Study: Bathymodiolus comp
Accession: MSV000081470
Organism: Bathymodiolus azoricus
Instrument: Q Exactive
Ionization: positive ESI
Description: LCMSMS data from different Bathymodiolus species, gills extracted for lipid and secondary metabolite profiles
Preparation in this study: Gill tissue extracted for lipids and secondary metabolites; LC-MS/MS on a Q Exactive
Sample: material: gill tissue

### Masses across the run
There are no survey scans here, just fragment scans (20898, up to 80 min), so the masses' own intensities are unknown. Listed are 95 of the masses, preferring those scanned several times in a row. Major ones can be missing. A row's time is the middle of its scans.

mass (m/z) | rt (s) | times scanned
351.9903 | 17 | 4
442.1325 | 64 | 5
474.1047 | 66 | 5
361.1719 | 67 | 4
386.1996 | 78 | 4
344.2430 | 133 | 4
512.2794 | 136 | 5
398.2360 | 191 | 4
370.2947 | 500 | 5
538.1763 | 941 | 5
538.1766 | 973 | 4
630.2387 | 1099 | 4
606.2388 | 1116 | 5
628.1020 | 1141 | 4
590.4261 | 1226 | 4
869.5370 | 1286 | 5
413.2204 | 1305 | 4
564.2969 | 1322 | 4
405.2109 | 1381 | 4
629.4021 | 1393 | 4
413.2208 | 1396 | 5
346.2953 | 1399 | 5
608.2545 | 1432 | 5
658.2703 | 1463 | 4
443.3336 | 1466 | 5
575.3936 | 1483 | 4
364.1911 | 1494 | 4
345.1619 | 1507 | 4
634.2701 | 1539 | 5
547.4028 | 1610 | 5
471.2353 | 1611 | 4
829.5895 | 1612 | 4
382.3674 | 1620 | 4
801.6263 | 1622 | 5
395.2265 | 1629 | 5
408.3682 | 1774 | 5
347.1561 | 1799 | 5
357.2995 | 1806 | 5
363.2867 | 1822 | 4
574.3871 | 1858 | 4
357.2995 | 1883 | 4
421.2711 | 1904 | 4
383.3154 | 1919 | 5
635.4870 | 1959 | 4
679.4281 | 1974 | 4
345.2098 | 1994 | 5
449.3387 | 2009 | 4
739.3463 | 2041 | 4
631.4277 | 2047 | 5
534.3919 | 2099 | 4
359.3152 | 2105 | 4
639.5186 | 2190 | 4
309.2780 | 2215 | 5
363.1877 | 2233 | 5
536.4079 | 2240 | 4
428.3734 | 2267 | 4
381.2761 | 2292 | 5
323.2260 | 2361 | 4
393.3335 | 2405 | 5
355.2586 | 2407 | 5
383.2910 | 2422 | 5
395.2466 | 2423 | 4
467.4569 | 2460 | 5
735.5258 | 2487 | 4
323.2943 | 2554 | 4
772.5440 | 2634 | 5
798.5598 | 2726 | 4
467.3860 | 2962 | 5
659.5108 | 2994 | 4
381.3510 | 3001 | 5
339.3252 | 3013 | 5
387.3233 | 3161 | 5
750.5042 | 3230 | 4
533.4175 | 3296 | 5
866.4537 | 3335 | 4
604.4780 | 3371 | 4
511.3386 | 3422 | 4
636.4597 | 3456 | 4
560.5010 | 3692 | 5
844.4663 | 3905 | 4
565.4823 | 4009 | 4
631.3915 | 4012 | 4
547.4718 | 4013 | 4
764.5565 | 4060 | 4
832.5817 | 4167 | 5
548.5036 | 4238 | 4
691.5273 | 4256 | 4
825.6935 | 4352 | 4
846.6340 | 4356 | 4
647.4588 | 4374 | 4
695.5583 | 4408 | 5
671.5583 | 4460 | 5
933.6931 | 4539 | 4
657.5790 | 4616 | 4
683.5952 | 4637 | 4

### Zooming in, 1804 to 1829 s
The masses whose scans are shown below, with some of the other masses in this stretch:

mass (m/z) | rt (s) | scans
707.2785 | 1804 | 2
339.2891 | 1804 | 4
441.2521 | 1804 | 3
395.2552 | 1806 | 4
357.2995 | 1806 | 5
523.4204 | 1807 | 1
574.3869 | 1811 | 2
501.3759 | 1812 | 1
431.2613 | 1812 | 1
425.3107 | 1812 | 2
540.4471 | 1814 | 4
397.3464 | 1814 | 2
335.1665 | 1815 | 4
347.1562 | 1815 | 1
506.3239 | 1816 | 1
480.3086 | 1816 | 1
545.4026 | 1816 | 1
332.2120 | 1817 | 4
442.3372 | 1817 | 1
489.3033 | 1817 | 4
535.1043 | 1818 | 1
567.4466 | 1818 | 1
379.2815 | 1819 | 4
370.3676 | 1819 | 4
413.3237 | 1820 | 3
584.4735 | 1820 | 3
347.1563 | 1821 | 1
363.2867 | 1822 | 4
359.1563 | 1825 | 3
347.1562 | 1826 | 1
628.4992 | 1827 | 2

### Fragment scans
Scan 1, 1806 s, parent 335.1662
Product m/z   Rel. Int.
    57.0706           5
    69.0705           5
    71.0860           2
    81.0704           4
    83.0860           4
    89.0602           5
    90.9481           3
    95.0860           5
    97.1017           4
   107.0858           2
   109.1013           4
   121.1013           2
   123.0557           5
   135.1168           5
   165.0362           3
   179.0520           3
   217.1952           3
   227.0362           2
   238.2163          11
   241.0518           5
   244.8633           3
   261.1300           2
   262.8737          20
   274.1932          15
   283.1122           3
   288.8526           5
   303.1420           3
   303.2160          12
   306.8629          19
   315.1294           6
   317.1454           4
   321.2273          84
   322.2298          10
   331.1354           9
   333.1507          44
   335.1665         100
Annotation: Low-mass fragments fit 135.1168 C10H15+, 123.0557 C6H7N2O+, 95.0860 C7H11+, 89.0602 C4H9O2+, 69.0705 C5H9+, 57.0706 C4H9+.

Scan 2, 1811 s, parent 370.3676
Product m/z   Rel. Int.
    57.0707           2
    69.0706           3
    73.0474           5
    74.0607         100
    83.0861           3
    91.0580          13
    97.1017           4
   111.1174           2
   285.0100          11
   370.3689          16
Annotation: C23H48NO2+; most likely C23H47NO2 as [M+H]+. No structure assigned.
Assigned peaks: 74.0607 C3H8NO+; 97.1017 C7H13+; 370.3689 C23H48NO2+ (precursor)
Ranked candidates for C23H47NO2 [M+H]+: 1-hydroxy-2,2,6,6-tetramethyl-4-tetradecoxypiperidine, CCCCCCCCCCCCCCOC1CC(C)(C)N(O)C(C)(C)C1 (0.12); something else (0.88)

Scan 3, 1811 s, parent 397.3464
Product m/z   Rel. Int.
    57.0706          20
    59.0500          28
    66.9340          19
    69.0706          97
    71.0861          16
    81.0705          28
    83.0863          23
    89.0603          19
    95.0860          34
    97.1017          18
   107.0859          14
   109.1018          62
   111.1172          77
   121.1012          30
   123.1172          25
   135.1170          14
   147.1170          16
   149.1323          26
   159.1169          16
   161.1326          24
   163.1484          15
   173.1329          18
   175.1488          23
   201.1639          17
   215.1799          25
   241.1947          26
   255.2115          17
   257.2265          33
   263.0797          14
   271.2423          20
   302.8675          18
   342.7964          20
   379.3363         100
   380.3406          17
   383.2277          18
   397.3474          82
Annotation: Composition C28H45O+; not identified further. Likely class: Steroids and steroid derivatives.
Assigned peaks: 57.0706 C4H9+; 59.0500 C3H7O+; 69.0706 C5H9+; 71.0861 C5H11+; 81.0705 C6H9+; 83.0863 C6H11+; 95.0860 C7H11+; 97.1017 C7H13+; 107.0859 C8H11+; 109.1018 C8H13+; 111.1172 C8H15+; 121.1012 C9H13+; 123.1172 C9H15+; 135.1170 C10H15+; 147.1170 C11H15+; 149.1323 C11H17+; 159.1169 C12H15+; 161.1326 C12H17+; 163.1484 C12H19+; 173.1329 C13H17+; 175.1488 C13H19+; 201.1639 C15H21+; 215.1799 C16H23+; 241.1947 C18H25+; 255.2115 C19H27+; 257.2265 C19H29+; 271.2423 C20H31+; 379.3363 C28H43+ (H2O lost); 397.3474 C28H45O+ (precursor)

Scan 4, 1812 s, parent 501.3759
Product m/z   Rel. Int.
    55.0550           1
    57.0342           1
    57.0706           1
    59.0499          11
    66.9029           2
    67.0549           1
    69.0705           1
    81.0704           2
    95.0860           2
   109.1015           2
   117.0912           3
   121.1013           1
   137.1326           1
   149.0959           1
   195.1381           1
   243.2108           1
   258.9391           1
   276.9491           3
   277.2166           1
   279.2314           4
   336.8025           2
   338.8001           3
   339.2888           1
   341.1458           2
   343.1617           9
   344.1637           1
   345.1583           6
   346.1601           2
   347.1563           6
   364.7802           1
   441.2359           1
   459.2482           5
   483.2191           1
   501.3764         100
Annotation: Ion formula probably C26H54NaO7+. This ion alone may not settle the call.

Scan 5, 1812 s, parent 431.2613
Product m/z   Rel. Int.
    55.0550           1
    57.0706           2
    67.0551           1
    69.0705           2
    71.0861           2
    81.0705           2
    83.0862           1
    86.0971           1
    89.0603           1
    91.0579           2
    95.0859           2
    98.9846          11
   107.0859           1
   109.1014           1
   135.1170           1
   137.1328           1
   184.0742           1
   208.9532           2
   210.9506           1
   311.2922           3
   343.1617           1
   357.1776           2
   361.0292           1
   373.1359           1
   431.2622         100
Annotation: C20H40NaO8+; most likely C20H40O8 as [M+Na]+. No structure assigned. Likely class: Carboxylic acids and derivatives. This ion alone may not settle the call.
Assigned peaks: 55.0550 C4H7+; 57.0706 C4H9+; 67.0551 C5H7+; 69.0705 C5H9+; 71.0861 C5H11+; 81.0705 C6H9+; 83.0862 C6H11+; 89.0603 C4H9O2+; 95.0859 C7H11+; 107.0859 C8H11+; 109.1014 C8H13+; 135.1170 C10H15+; 137.1328 C10H17+; 431.2622 C20H40NaO8+ (precursor)

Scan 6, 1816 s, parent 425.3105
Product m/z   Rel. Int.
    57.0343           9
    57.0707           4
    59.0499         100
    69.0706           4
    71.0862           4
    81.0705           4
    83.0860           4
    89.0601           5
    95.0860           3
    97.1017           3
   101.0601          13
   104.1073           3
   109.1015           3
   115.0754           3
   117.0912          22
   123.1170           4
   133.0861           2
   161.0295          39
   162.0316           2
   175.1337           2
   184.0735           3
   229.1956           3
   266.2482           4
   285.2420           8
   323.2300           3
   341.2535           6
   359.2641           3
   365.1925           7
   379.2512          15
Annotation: [M+H]+ of C21H44O8: PPG (7), CC(O)COC(C)COC(C)COC(C)COC(C)COC(C)COC(C)CO, or an isomer much like it. Likely class: Organooxygen compounds.
Assigned peaks: 57.0343 C3H5O+; 59.0499 C3H7O+; 69.0706 C5H9+; 81.0705 C6H9+; 89.0601 C4H9O2+; 101.0601 C5H9O2+; 117.0912 C6H13O2+
Ranked candidates for C21H44O8 [M+H]+: PPG (7), CC(O)COC(C)COC(C)COC(C)COC(C)COC(C)COC(C)CO (0.26); CC(O)COCC(C)OCC(C)OCC(C)OCC(C)OCC(C)OCC(C)O (0.06); something else (0.68)

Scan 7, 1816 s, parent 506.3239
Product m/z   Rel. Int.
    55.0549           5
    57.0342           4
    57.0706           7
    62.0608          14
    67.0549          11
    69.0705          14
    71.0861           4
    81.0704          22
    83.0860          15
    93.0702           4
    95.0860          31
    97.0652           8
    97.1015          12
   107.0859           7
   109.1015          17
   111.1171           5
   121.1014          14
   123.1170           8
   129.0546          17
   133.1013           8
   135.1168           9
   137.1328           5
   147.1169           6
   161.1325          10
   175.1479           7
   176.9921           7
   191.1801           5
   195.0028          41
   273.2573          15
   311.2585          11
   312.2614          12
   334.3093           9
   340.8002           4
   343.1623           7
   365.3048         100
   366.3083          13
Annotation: Level 3: LPE 20:2 | C25H48NO7P | [M+H]+.
Assigned peaks: 55.0549 C4H7+; 57.0342 C3H5O+; 57.0706 C4H9+; 62.0608 C2H8NO+; 67.0549 C5H7+; 69.0705 C5H9+; 71.0861 C5H11+; 81.0704 C6H9+; 83.0860 C6H11+; 93.0702 C7H9+; 95.0860 C7H11+; 97.0652 C6H9O+; 97.1015 C7H13+; 107.0859 C8H11+; 109.1015 C8H13+; 111.1171 C8H15+; 121.1014 C9H13+; 123.1170 C9H15+; 129.0546 C6H9O3+; 133.1013 C10H13+; 135.1168 C10H15+; 137.1328 C10H17+; 147.1169 C11H15+; 161.1325 C12H17+; 175.1479 C13H19+; 191.1801 C14H23+; 273.2573 C20H33+; 311.2585 C19H35O3+; 365.3048 C23H41O3+

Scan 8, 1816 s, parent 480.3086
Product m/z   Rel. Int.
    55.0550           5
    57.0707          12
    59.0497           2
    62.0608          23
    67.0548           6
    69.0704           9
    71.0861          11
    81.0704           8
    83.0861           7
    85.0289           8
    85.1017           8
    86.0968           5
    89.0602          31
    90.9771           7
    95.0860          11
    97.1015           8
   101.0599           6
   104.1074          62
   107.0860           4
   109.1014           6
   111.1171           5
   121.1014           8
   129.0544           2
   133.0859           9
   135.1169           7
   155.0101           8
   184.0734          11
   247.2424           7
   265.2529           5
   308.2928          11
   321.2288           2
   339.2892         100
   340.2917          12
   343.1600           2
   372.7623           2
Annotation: Composition C23H47NO7P+; not identified further. Likely class: Glycerophospholipids.
Assigned peaks: 55.0550 C4H7+; 57.0707 C4H9+; 62.0608 C2H8NO+; 67.0548 C5H7+; 69.0704 C5H9+; 71.0861 C5H11+; 81.0704 C6H9+; 83.0861 C6H11+; 85.0289 C4H5O2+; 85.1017 C6H13+; 86.0968 C5H12N+; 89.0602 C4H9O2+; 95.0860 C7H11+; 97.1015 C7H13+; 101.0599 C5H9O2+; 104.1074 C5H14NO+; 107.0860 C8H11+; 109.1014 C8H13+; 111.1171 C8H15+; 121.1014 C9H13+; 133.0859 C6H13O3+; 135.1169 C10H15+; 155.0101 C3H8O5P+; 184.0734 C5H15NO4P+; 247.2424 C18H31+; 265.2529 C18H33O+; 339.2892 C21H39O3+

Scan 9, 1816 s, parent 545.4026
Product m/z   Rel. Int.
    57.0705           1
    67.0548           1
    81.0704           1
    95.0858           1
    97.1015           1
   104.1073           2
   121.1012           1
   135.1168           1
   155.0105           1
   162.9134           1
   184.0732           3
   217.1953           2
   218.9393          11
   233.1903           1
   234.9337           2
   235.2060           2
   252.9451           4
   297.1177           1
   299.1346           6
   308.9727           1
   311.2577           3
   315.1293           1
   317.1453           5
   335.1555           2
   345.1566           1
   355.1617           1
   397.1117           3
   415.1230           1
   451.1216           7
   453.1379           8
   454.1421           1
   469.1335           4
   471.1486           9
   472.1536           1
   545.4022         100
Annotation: Composition C28H58NaO8+; not identified further. This ion alone may not settle the call.

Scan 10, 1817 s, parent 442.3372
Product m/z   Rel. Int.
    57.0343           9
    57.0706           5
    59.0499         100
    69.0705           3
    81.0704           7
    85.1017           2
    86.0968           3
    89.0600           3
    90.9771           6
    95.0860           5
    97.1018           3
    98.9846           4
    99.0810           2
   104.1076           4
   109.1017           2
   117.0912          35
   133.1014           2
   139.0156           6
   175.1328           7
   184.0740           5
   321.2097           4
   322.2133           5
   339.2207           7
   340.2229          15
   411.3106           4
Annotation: Likely PPG (7), CC(O)COC(C)COC(C)COC(C)COC(C)COC(C)COC(C)CO or a close isomer (C21H44O8, [M+NH4]+). Likely class: Organooxygen compounds.
Assigned peaks: 57.0343 C3H5O+; 57.0706 C4H9+; 59.0499 C3H7O+; 81.0704 C6H9+; 95.0860 C7H11+; 117.0912 C6H13O2+; 175.1328 C9H19O3+
Ranked candidates for C21H44O8 [M+NH4]+: PPG (7), CC(O)COC(C)COC(C)COC(C)COC(C)COC(C)COC(C)CO (0.33); CC(O)COCC(C)OCC(C)OCC(C)OCC(C)OCC(C)OCC(C)O (0.06); something else (0.61)

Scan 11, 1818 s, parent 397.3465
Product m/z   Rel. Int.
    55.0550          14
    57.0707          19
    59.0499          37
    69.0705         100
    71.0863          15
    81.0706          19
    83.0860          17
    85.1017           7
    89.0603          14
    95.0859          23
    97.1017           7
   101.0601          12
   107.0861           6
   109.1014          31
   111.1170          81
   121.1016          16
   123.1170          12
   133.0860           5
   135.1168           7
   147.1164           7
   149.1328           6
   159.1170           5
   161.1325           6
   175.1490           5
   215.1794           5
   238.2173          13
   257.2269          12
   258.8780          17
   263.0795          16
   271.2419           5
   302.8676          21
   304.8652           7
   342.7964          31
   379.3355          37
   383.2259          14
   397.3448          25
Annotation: Composition C28H45O+; not identified further. Likely class: Steroids and steroid derivatives.
Assigned peaks: 55.0550 C4H7+; 57.0707 C4H9+; 59.0499 C3H7O+; 69.0705 C5H9+; 71.0863 C5H11+; 81.0706 C6H9+; 83.0860 C6H11+; 85.1017 C6H13+; 95.0859 C7H11+; 97.1017 C7H13+; 107.0861 C8H11+; 109.1014 C8H13+; 111.1170 C8H15+; 121.1016 C9H13+; 123.1170 C9H15+; 135.1168 C10H15+; 147.1164 C11H15+; 149.1328 C11H17+; 159.1170 C12H15+; 161.1325 C12H17+; 175.1490 C13H19+; 215.1794 C16H23+; 257.2269 C19H29+; 271.2419 C20H31+; 379.3355 C28H43+ (H2O lost); 397.3448 C28H45O+ (precursor)

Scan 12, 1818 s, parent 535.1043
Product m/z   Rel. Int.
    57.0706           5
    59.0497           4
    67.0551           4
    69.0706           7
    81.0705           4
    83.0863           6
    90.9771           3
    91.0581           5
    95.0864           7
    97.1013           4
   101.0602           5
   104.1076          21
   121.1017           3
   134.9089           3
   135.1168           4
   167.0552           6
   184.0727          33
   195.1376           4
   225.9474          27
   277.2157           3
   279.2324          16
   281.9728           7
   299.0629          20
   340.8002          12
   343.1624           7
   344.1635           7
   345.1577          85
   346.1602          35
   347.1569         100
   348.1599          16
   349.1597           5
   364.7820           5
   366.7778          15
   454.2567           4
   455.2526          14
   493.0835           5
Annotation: Low-mass fragments fit 104.1076 C5H14NO+, 95.0864 C7H11+, 83.0863 C6H11+, 69.0706 C5H9+. Possible markers: 104.1076 (choline).

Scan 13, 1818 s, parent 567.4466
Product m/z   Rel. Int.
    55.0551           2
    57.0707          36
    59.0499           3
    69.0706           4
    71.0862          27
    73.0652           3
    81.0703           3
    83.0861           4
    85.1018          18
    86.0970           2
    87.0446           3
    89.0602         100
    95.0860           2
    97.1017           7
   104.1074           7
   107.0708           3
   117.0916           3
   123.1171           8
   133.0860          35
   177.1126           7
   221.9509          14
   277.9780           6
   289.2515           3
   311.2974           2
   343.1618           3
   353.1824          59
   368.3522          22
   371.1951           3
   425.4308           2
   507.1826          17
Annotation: C30H63O9+; most likely C30H62O9 as [M+H]+. No structure assigned. Likely class: Organooxygen compounds.
Assigned peaks: 57.0707 C4H9+; 71.0862 C5H11+; 83.0861 C6H11+; 85.1018 C6H13+; 89.0602 C4H9O2+; 97.1017 C7H13+; 123.1171 C9H15+; 133.0860 C6H13O3+; 177.1126 C8H17O4+
Ranked candidates for C30H62O9 [M+H]+: CCCCCCCCCCCCCCOCCOCCOCCOCCOCCOCCOCCOCCO (0.51); something else (0.49)

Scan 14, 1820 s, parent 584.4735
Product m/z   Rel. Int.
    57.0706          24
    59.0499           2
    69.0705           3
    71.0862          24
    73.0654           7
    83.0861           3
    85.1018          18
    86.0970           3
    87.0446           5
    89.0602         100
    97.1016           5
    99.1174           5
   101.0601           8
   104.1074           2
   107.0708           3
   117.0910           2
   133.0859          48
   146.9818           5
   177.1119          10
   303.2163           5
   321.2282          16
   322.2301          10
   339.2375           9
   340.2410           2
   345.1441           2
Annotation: Appears at about the same time as scan 13, and the two masses fit one molecule, C30H62O9, as [M+H]+ there and [M+NH4]+ here. [M+NH4]+ of C30H62O9; a weak lead is CCCCCCCCCCCCCCOCCOCCOCCOCCOCCOCCOCCOCCO or something close to it. Likely class: Organooxygen compounds.
Assigned peaks: 57.0706 C4H9+; 71.0862 C5H11+; 73.0654 C4H9O+; 85.1018 C6H13+; 87.0446 C4H7O2+; 89.0602 C4H9O2+; 97.1016 C7H13+; 99.1174 C7H15+; 101.0601 C5H9O2+; 133.0859 C6H13O3+; 177.1119 C8H17O4+; 303.2163 C16H31O5+; 321.2282 C16H33O6+; 339.2375 C16H35O7+

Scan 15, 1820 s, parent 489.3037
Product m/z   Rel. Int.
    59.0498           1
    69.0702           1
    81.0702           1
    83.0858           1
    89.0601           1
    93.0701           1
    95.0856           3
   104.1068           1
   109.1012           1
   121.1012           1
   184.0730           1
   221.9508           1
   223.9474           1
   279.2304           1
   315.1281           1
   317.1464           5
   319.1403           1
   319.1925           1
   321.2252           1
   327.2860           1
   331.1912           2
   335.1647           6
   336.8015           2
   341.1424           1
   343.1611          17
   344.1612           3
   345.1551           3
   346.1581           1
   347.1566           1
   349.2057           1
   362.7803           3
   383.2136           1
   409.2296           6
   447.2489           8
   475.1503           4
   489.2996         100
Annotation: Low-mass fragments fit 121.1012 C9H13+, 104.1068 C5H14NO+, 95.0856 C7H11+, 89.0601 C4H9O2+, 83.0858 C6H11+, 81.0702 C6H9+, 69.0702 C5H9+, 59.0498 C3H7O+.

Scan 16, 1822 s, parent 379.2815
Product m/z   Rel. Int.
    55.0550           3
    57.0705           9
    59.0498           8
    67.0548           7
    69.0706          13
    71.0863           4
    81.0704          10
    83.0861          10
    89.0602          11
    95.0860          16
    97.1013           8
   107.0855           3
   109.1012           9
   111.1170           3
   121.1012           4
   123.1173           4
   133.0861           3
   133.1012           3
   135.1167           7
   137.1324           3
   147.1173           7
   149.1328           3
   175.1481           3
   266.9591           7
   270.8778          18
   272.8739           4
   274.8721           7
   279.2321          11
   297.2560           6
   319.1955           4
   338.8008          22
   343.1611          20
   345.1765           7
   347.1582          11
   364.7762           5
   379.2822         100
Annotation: C21H40NaO4+; most likely C21H40O4 as [M+Na]+. No structure assigned.
Assigned peaks: 55.0550 C4H7+; 57.0705 C4H9+; 59.0498 C3H7O+; 67.0548 C5H7+; 69.0706 C5H9+; 71.0863 C5H11+; 81.0704 C6H9+; 83.0861 C6H11+; 95.0860 C7H11+; 97.1013 C7H13+; 107.0855 C8H11+; 109.1012 C8H13+; 111.1170 C8H15+; 121.1012 C9H13+; 123.1173 C9H15+; 133.1012 C10H13+; 135.1167 C10H15+; 137.1324 C10H17+; 147.1173 C11H15+; 149.1328 C11H17+; 175.1481 C13H19+; 279.2321 C18H31O2+; 379.2822 C21H40NaO4+ (precursor)

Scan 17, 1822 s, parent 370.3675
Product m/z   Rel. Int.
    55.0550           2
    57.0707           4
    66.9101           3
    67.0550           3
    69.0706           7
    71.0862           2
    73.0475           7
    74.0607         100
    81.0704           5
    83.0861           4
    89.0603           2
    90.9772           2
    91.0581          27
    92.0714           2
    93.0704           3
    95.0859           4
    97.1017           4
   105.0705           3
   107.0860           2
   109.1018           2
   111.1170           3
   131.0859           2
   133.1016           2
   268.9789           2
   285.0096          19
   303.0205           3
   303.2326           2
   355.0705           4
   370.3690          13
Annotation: C23H48NO2+; most likely C23H47NO2 as [M+H]+. No structure assigned.
Assigned peaks: 69.0706 C5H9+; 74.0607 C3H8NO+; 81.0704 C6H9+; 370.3690 C23H48NO2+ (precursor)
Ranked candidates for C23H47NO2 [M+H]+: 1-hydroxy-2,2,6,6-tetramethyl-4-tetradecoxypiperidine, CCCCCCCCCCCCCCOC1CC(C)(C)N(O)C(C)(C)C1 (0.12); something else (0.88)

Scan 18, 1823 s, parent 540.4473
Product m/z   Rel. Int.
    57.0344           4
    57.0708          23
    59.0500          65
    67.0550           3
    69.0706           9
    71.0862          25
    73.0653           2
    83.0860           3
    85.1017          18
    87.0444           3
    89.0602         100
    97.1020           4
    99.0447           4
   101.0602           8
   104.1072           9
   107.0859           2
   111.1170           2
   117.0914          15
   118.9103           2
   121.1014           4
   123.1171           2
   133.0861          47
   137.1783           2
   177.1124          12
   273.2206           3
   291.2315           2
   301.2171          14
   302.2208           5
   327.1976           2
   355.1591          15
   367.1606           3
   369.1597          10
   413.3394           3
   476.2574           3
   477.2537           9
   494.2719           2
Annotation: [M+NH4]+ of C28H58O8; a weak lead is CCCCCCCCCCCCCCOCCOCCOCCOCCOCCOCCOCCO or something close to it. Likely class: Organooxygen compounds.
Assigned peaks: 57.0708 C4H9+; 59.0500 C3H7O+; 69.0706 C5H9+; 71.0862 C5H11+; 85.1017 C6H13+; 99.0447 C5H7O2+; 101.0602 C5H9O2+; 117.0914 C6H13O2+; 121.1014 C9H13+
Ranked candidates for C28H58O8 [M+NH4]+: CCCCCCCCCCCCCCOCCOCCOCCOCCOCCOCCOCCO (0.29); CCCCCCCCCCCCOCC(C)OCC(C)OCCOCCOCCOCCOCCO (0.17); CCCCCCCCCCCCCOCC(C)OCCOCCOCCOCCOCCOCCO (0.10); something else (0.44)

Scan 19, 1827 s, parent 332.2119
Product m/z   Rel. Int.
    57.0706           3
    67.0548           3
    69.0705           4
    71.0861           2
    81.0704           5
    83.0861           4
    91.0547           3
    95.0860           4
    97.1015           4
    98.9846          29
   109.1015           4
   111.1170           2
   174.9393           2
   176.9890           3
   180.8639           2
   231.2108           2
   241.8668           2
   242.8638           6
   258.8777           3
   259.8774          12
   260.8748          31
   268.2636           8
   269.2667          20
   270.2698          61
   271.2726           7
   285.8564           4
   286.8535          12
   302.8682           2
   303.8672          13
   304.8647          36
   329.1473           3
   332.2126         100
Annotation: Low-mass fragments fit 109.1015 C8H13+, 97.1015 C7H13+, 95.0860 C7H11+, 83.0861 C6H11+, 81.0704 C6H9+, 69.0705 C5H9+.

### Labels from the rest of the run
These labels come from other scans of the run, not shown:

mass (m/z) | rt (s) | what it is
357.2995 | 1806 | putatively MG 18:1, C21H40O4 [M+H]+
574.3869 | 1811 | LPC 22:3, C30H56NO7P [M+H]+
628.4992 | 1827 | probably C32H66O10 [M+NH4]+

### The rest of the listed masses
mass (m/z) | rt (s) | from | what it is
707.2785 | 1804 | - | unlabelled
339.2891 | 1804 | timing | probably [M+H-H2O]+ of the molecule that gives 357.2995 (putatively MG 18:1)
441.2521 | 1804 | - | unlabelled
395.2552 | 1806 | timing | probably [M+K]+ of the molecule that gives 357.2995 (putatively MG 18:1)
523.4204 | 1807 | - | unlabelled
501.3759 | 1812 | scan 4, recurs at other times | tentatively C26H54NaO7+ (perhaps background, or a peak's tail)
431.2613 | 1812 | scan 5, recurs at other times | probably C20H40O8 [M+Na]+ (perhaps background, or a peak's tail)
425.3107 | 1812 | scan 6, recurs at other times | PPG (7) or an isomer, C21H44O8 [M+H]+, usually a lab contaminant (perhaps background, or a peak's tail)
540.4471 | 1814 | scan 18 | tentatively CCCCCCCCCCCCCCOCCOCCOCCOCCOCCOCCOCCO or an isomer, C28H58O8 [M+NH4]+, usually a lab contaminant
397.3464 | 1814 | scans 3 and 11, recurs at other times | C28H45O+ (perhaps background, or a peak's tail)
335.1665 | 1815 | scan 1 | unlabelled
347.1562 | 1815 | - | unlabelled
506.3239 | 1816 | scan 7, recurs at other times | LPE 20:2, C25H48NO7P [M+H]+ (perhaps background, or a peak's tail)
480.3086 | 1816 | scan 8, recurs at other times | C23H47NO7P+ (perhaps background, or a peak's tail)
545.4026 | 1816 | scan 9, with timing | probably [M+Na]+ of the molecule that gives 540.4471 (tentatively CCCCCCCCCCCCCCOCCOCCOCCOCCOCCOCCOCCO or an isomer), usually a lab contaminant
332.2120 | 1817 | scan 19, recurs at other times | unlabelled (perhaps background, or a peak's tail)
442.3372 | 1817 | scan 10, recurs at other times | likely PPG (7) or an isomer, C21H44O8 [M+NH4]+, usually a lab contaminant (perhaps background, or a peak's tail)
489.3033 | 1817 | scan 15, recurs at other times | unlabelled (perhaps background, or a peak's tail)
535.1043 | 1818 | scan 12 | unlabelled
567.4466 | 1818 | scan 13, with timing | probably [M+H]+ of the molecule that gives 584.4735 (tentatively CCCCCCCCCCCCCCOCCOCCOCCOCCOCCOCCOCCOCCO or an isomer), usually a lab contaminant
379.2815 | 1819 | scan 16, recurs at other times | probably C21H40O4 [M+Na]+ (perhaps background, or a peak's tail)
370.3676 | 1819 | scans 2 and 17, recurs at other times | probably C23H47NO2 [M+H]+ (perhaps background, or a peak's tail)
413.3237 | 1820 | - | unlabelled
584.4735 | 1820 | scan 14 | tentatively CCCCCCCCCCCCCCOCCOCCOCCOCCOCCOCCOCCOCCO or an isomer, C30H62O9 [M+NH4]+, usually a lab contaminant
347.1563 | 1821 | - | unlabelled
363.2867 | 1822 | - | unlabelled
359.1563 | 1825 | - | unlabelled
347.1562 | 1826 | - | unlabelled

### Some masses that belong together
- At 1806 s, 3 masses probably come from one molecule, putatively MG 18:1 (C21H40O4): 357.2995 [M+H]+, 395.2552 [M+K]+ and 339.2891 [M+H-H2O]+.
- At 1814 s, 2 masses probably come from one molecule, tentatively CCCCCCCCCCCCCCOCCOCCOCCOCCOCCOCCOCCO or an isomer (C28H58O8), usually a lab contaminant: 540.4471 [M+NH4]+ and 545.4026 [M+Na]+.
- At 1820 s, 2 masses probably come from one molecule, tentatively CCCCCCCCCCCCCCOCCOCCOCCOCCOCCOCCOCCOCCO or an isomer (C30H62O9), usually a lab contaminant: 584.4735 [M+NH4]+ and 567.4466 [M+H]+.